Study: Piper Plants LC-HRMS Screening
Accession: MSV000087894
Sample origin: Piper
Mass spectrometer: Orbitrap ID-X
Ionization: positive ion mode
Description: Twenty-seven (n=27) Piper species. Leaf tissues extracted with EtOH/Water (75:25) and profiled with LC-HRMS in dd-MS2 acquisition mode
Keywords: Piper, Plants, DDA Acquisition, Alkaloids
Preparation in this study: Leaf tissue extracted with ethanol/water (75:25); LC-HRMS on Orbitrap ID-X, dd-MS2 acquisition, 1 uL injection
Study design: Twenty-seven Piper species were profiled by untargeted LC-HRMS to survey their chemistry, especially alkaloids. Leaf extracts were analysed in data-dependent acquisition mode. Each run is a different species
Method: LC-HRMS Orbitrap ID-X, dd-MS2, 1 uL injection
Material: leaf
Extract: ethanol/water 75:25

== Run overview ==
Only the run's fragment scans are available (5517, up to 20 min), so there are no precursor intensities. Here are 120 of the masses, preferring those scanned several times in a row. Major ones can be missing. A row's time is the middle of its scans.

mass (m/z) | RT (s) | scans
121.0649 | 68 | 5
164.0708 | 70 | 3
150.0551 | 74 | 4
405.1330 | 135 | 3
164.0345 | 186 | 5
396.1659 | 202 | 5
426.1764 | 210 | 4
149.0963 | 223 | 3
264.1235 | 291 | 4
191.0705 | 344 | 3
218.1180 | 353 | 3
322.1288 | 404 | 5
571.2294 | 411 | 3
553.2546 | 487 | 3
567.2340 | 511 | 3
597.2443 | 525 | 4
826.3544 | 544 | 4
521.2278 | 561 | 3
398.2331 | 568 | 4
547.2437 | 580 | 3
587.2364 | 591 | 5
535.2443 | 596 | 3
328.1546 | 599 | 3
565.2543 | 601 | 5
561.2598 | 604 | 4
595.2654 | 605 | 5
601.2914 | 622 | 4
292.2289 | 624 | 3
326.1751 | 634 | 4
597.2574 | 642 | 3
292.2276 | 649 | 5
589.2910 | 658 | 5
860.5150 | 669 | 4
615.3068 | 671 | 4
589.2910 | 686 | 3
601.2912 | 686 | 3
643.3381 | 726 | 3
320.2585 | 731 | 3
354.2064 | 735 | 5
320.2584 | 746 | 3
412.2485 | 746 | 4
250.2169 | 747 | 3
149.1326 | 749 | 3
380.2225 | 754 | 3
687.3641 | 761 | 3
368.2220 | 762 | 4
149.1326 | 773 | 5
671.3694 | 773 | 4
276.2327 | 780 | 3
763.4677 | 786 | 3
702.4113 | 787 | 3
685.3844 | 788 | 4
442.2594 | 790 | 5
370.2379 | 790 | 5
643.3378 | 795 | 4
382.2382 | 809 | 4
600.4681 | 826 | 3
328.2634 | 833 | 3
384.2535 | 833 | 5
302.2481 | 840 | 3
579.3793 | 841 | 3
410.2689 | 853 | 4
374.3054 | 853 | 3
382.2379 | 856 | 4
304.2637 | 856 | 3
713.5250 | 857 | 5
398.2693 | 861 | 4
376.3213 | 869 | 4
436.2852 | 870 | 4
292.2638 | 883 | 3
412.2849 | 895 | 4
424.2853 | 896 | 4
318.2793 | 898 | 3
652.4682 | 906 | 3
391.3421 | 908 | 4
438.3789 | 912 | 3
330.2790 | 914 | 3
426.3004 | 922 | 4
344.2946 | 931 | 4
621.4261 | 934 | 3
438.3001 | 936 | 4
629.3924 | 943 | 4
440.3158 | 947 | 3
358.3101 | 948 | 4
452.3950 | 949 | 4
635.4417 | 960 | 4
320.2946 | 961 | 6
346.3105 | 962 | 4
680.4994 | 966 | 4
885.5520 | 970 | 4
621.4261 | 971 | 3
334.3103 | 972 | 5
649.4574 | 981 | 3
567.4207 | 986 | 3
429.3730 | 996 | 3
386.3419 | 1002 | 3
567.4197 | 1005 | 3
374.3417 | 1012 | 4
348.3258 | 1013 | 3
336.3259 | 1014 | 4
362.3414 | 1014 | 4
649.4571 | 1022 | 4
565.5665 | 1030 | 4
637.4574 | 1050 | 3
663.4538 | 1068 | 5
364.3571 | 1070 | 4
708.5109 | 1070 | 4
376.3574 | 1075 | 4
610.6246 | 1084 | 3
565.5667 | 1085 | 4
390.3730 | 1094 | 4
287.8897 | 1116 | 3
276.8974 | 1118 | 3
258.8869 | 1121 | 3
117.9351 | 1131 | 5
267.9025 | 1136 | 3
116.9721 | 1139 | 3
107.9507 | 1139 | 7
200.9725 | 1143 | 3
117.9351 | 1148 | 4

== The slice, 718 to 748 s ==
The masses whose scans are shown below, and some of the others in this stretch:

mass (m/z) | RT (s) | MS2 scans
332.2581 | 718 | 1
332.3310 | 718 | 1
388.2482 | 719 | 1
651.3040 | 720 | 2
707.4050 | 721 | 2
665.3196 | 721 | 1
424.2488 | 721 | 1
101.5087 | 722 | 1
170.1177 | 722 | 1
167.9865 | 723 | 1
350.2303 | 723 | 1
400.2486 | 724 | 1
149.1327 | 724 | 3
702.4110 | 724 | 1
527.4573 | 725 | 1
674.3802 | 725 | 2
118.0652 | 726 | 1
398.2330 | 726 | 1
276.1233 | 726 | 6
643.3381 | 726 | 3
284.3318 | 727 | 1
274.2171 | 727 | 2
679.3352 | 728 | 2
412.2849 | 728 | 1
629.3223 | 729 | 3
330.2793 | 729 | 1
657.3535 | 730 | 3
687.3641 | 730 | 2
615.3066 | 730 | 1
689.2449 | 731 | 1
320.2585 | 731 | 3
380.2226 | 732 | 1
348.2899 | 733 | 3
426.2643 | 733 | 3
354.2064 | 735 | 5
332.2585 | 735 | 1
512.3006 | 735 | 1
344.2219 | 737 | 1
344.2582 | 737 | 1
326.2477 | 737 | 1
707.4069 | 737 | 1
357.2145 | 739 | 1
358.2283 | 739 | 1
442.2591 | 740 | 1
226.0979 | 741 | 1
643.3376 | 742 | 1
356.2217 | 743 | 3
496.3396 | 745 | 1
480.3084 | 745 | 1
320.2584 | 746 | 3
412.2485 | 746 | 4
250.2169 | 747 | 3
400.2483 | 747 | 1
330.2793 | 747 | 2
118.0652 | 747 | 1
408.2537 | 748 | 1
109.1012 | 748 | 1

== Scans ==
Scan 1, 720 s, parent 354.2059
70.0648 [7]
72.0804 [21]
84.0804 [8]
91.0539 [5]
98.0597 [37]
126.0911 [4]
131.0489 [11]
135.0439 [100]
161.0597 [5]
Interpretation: Composition C22H28NO3+; not identified further. Confidence 1.00.

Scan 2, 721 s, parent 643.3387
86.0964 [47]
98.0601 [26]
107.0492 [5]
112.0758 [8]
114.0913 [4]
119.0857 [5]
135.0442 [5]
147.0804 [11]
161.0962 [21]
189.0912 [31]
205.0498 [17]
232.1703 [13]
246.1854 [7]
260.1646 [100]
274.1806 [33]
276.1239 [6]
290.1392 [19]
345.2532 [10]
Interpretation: Best ion formula, uncertain: C38H47N2O7+. A better scan would help confirm this. Confidence 0.75.

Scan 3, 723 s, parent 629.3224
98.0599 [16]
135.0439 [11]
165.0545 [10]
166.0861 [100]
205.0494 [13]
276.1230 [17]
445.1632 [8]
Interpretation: By mass alone: 98.0599 C5H8NO+. Formula candidates: C37H45N2O7+ 0.18.

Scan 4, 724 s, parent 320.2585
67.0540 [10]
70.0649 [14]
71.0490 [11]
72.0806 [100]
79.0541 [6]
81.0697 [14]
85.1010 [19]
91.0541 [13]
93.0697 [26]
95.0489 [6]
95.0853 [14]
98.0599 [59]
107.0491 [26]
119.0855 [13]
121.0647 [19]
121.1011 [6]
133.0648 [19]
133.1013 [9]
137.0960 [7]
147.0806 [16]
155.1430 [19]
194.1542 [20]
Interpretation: Composition C20H34NO2+; not identified further. Confidence 1.00.

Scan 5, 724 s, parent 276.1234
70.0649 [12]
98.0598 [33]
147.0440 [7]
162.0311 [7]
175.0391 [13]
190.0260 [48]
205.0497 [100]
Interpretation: Composition C15H18NO4+; not identified further. Confidence 1.00.

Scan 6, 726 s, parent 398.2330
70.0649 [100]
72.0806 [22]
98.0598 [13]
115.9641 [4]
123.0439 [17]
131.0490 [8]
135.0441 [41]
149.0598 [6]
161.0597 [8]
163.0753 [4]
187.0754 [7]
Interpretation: Best ion formula, uncertain: C24H32NO4+. Confidence 0.83.

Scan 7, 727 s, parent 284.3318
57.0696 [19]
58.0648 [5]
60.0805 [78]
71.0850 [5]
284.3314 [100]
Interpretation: C19H42N+; most likely C19H42N as [M]+. No structure assigned. Confidence 1.00.
Ranked candidates for C19H42N [M]+:
- 18% cetrimonium, CCCCCCCCCCCCCCCC[N+](C)(C)C
- 82% other

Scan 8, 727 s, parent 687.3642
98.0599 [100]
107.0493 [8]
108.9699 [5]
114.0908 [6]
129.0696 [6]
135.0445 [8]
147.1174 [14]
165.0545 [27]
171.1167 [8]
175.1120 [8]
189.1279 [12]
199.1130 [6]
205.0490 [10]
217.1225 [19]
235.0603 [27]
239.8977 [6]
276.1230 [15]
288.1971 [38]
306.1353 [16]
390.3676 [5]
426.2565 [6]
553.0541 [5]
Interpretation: By mass alone: 171.1167 C13H15+, 129.0696 C10H9+, 107.0493 C7H7O+, 98.0599 C5H8NO+.

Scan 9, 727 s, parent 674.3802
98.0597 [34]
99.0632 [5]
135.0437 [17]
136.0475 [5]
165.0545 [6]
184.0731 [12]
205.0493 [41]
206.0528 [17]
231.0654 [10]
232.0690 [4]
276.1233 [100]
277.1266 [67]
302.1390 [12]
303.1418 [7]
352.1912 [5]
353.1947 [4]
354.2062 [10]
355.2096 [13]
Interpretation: Tentatively CNC1C=CC2C(CC=CC2c2cc(C3CCC4C(O)CC(c5c(CO)c(O)c(O)c(OC)c5CC5=CN=CC5)OC4C3)ccc2O)C1 (C39H48N2O7, [M+NH4]+). Another ion of the same compound would help confirm this. Confidence 0.54.

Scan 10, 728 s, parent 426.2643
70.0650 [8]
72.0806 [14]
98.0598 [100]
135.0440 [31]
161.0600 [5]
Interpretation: C26H36NO4+; most likely C26H35NO4 as [M+H]+. No structure assigned. Confidence 0.89. Likely class: Benzodioxoles.

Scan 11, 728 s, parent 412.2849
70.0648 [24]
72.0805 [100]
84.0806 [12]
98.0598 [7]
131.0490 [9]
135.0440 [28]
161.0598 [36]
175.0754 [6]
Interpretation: Composition C26H38NO3+; not identified further. Confidence 1.00.

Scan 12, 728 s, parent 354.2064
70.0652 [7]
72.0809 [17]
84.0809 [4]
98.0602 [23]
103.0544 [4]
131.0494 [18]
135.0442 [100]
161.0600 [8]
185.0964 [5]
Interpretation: Composition C22H28NO3+; not identified further. Confidence 1.00. Likely class: Benzodioxoles.

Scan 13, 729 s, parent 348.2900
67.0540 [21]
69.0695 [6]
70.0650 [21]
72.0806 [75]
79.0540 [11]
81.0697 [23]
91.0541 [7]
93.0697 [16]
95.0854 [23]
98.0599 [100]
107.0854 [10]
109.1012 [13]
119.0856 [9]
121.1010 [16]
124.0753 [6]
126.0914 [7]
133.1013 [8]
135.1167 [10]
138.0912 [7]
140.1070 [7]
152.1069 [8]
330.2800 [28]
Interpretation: Composition C22H38NO2+; not identified further. Confidence 1.00.

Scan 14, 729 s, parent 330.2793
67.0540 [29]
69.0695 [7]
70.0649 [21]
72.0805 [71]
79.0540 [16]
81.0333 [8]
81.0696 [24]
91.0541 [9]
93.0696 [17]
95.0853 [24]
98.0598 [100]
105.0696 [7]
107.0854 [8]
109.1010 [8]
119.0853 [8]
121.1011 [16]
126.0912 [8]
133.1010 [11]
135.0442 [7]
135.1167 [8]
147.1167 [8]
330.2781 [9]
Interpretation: Composition C22H36NO+; not identified further. Confidence 1.00.

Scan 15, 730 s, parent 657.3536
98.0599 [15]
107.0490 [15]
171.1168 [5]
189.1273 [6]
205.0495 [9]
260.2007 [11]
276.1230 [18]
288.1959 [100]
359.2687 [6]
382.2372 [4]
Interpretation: Tentatively CNC1C=CC2C(CC=CC2c2cc(C3CCC4C(O)CC(c5c(CO)c(O)c(O)c(OC)c5CC5=CN=CC5)OC4C3)ccc2O)C1 (C39H48N2O7, [M+H]+). Another ion of the same compound would help confirm this. Confidence 0.54.

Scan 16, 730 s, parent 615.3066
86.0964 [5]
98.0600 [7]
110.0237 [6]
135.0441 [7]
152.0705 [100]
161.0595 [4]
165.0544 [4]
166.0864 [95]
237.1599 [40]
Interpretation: By mass alone: 166.0864 C9H12NO2+, 152.0705 C8H10NO2+, 110.0237 C5H4NO2+, 98.0600 C5H8NO+, 86.0964 C5H12N+. Formula candidates: C36H43N2O7+ 0.24.

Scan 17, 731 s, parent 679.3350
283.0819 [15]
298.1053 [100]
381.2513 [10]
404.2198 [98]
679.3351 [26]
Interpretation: Elutes with scan 9, and the two masses fit one molecule, C39H48N2O7, as [M+NH4]+ there and [M+Na]+ here. That would make the ion C39H48N2NaO7+.
Ranked candidates for C39H48N2O7 [M+Na]+:
- 57% CNC1C=CC2C(CC=CC2c2cc(C3CCC4C(O)CC(c5c(CO)c(O)c(O)c(OC)c5CC5=CN=CC5)OC4C3)ccc2O)C1
- 43% other

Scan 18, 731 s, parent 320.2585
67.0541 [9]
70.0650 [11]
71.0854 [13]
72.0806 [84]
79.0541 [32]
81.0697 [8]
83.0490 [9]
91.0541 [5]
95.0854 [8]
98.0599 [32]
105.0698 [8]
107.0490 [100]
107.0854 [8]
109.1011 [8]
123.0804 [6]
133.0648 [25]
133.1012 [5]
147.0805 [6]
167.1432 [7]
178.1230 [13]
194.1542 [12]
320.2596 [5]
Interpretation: Composition C20H34NO2+; not identified further. Confidence 1.00.

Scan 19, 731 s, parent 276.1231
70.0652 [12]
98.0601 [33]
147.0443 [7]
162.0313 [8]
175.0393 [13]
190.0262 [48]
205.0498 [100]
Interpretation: Composition C15H18NO4+; not identified further. Confidence 1.00.

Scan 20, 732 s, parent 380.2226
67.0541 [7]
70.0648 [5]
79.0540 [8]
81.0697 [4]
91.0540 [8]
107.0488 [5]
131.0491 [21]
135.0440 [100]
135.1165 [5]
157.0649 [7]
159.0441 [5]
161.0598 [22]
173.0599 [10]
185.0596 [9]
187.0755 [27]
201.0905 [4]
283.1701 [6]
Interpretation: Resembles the [M+H]+ spectrum of guineensine (CC(C)CNC(=O)C=CC=CCCCCCCC=Cc1ccc2c(c1)OCO2, m/z 384.2533); the precursor differs by -H4. Ion C24H30NO3+, neutral C24H29NO3. The scaffold is a hypothesis.

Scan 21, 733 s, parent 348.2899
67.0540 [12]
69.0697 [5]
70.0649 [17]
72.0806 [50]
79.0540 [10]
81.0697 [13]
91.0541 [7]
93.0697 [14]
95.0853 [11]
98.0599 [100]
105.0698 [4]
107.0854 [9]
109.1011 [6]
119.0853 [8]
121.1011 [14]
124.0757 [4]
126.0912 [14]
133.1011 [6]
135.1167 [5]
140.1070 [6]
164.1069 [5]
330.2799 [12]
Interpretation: Composition C22H38NO2+; not identified further. Confidence 1.00.

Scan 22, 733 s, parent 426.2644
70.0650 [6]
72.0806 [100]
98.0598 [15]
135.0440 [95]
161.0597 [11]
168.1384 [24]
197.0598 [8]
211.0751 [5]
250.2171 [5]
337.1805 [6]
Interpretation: C26H36NO4+; most likely C26H35NO4 as [M+H]+. No structure assigned. Confidence 0.89.

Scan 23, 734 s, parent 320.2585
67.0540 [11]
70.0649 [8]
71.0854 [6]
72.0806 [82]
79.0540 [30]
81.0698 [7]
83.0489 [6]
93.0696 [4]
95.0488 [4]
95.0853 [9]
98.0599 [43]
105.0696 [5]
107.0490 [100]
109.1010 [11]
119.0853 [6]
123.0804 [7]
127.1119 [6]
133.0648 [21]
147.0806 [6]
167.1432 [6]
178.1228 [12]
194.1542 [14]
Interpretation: Composition C20H34NO2+; not identified further. Confidence 1.00.

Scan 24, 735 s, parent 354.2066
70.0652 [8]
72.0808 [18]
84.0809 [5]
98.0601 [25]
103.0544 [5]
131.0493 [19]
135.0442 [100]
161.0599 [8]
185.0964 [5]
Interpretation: Composition C22H28NO3+; not identified further. Confidence 1.00.

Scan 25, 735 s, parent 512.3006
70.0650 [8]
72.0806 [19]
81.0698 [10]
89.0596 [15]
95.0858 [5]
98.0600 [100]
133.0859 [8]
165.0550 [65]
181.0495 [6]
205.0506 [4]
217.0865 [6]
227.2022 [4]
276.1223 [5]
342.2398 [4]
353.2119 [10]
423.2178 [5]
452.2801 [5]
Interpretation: Best ion formula, uncertain: C30H42NO6+. Confidence 0.60.
Ranked candidates for C30H41NO6 [M+H]+:
- 17% CC(C=CC1CC2(CO2)CC(C)(C)O1)=CCC1CCC(NC(=O)C=CC(C)OC(=O)c2ccco2)CC1
- 6% CCCc1c(CCC(=O)OCC)cccc1OCCCOc1cc(O)c(C(=O)C=CN(C)C)cc1CC
- 77% other

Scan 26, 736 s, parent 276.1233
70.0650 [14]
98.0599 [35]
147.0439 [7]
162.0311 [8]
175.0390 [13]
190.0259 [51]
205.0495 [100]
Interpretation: Composition C15H18NO4+; not identified further. Confidence 1.00.

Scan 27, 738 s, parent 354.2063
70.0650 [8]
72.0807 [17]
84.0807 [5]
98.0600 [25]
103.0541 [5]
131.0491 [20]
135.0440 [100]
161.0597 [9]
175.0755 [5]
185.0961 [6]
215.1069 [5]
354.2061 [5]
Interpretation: Composition C22H28NO3+; not identified further. Confidence 1.00. Likely class: Benzodioxoles.

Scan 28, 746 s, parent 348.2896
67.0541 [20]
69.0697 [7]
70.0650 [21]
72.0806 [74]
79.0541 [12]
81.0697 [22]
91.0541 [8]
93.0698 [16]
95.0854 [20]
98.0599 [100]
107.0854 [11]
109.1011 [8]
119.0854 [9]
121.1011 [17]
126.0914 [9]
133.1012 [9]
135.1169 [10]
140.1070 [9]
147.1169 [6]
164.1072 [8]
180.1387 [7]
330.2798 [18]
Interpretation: Composition C22H38NO2+; not identified further. Confidence 1.00.

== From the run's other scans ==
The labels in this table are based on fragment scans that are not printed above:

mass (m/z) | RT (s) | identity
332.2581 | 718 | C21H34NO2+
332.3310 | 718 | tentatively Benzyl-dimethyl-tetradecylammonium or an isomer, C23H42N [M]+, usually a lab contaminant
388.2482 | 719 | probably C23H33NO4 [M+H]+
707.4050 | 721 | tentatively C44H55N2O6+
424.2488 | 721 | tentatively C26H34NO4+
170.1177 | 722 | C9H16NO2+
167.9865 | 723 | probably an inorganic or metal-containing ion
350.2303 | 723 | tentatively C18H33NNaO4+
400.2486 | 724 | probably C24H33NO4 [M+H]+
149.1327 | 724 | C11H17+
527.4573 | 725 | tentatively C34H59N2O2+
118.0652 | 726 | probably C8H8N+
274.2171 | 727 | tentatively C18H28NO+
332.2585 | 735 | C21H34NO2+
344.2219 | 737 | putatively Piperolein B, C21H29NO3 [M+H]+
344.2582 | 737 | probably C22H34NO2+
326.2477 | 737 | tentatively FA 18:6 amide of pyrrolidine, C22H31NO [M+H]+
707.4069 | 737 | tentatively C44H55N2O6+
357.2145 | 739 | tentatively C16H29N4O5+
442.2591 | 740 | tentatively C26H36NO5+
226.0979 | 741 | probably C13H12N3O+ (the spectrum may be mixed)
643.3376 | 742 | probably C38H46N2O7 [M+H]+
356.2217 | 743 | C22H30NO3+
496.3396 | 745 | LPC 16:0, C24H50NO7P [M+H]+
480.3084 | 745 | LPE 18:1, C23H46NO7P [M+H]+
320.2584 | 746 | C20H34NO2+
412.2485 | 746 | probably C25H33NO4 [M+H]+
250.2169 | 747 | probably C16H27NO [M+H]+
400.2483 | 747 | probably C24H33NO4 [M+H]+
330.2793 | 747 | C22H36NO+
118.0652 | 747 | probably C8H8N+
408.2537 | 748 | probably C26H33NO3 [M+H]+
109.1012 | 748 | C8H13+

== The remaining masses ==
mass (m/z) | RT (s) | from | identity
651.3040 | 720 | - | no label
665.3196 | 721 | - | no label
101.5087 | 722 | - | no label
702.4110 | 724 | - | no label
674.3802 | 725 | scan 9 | tentatively CNC1C=CC2C(CC=CC2c2cc(C3CCC4C(O)CC(c5c(CO)c(O)c(O)c(OC)c5CC5=CN=CC5)OC4C3)ccc2O)C1, C39H48N2O7 [M+NH4]+
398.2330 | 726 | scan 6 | tentatively C24H32NO4+
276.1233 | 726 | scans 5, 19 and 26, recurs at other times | C15H18NO4+ (perhaps background, or a peak's tail)
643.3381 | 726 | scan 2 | tentatively C38H47N2O7+
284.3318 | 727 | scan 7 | probably C19H42N [M]+
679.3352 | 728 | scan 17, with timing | probably [M+Na]+ of the molecule that gives 674.3802 (C39H48N2O7)
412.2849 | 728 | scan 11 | C26H38NO3+
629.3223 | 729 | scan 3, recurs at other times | no label (perhaps background, or a peak's tail)
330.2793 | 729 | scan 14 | C22H36NO+
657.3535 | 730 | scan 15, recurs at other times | tentatively CNC1C=CC2C(CC=CC2c2cc(C3CCC4C(O)CC(c5c(CO)c(O)c(O)c(OC)c5CC5=CN=CC5)OC4C3)ccc2O)C1, C39H48N2O7 [M+H]+ (perhaps background, or a peak's tail)
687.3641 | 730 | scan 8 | no label
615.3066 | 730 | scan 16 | no label
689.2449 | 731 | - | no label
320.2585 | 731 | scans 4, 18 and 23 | C20H34NO2+
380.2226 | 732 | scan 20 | probably C24H29NO3 [M+H]+
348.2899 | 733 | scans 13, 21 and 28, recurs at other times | C22H38NO2+ (perhaps background, or a peak's tail)
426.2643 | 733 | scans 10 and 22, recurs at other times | probably C26H35NO4 [M+H]+ (perhaps background, or a peak's tail)
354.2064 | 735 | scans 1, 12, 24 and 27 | C22H28NO3+
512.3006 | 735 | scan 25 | tentatively C30H42NO6+
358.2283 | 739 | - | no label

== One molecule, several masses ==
- At 725 s, 2 masses probably come from one molecule, tentatively CNC1C=CC2C(CC=CC2c2cc(C3CCC4C(O)CC(c5c(CO)c(O)c(O)c(OC)c5CC5=CN=CC5)OC4C3)ccc2O)C1 (C39H48N2O7): 674.3802 [M+NH4]+ and 679.3352 [M+Na]+.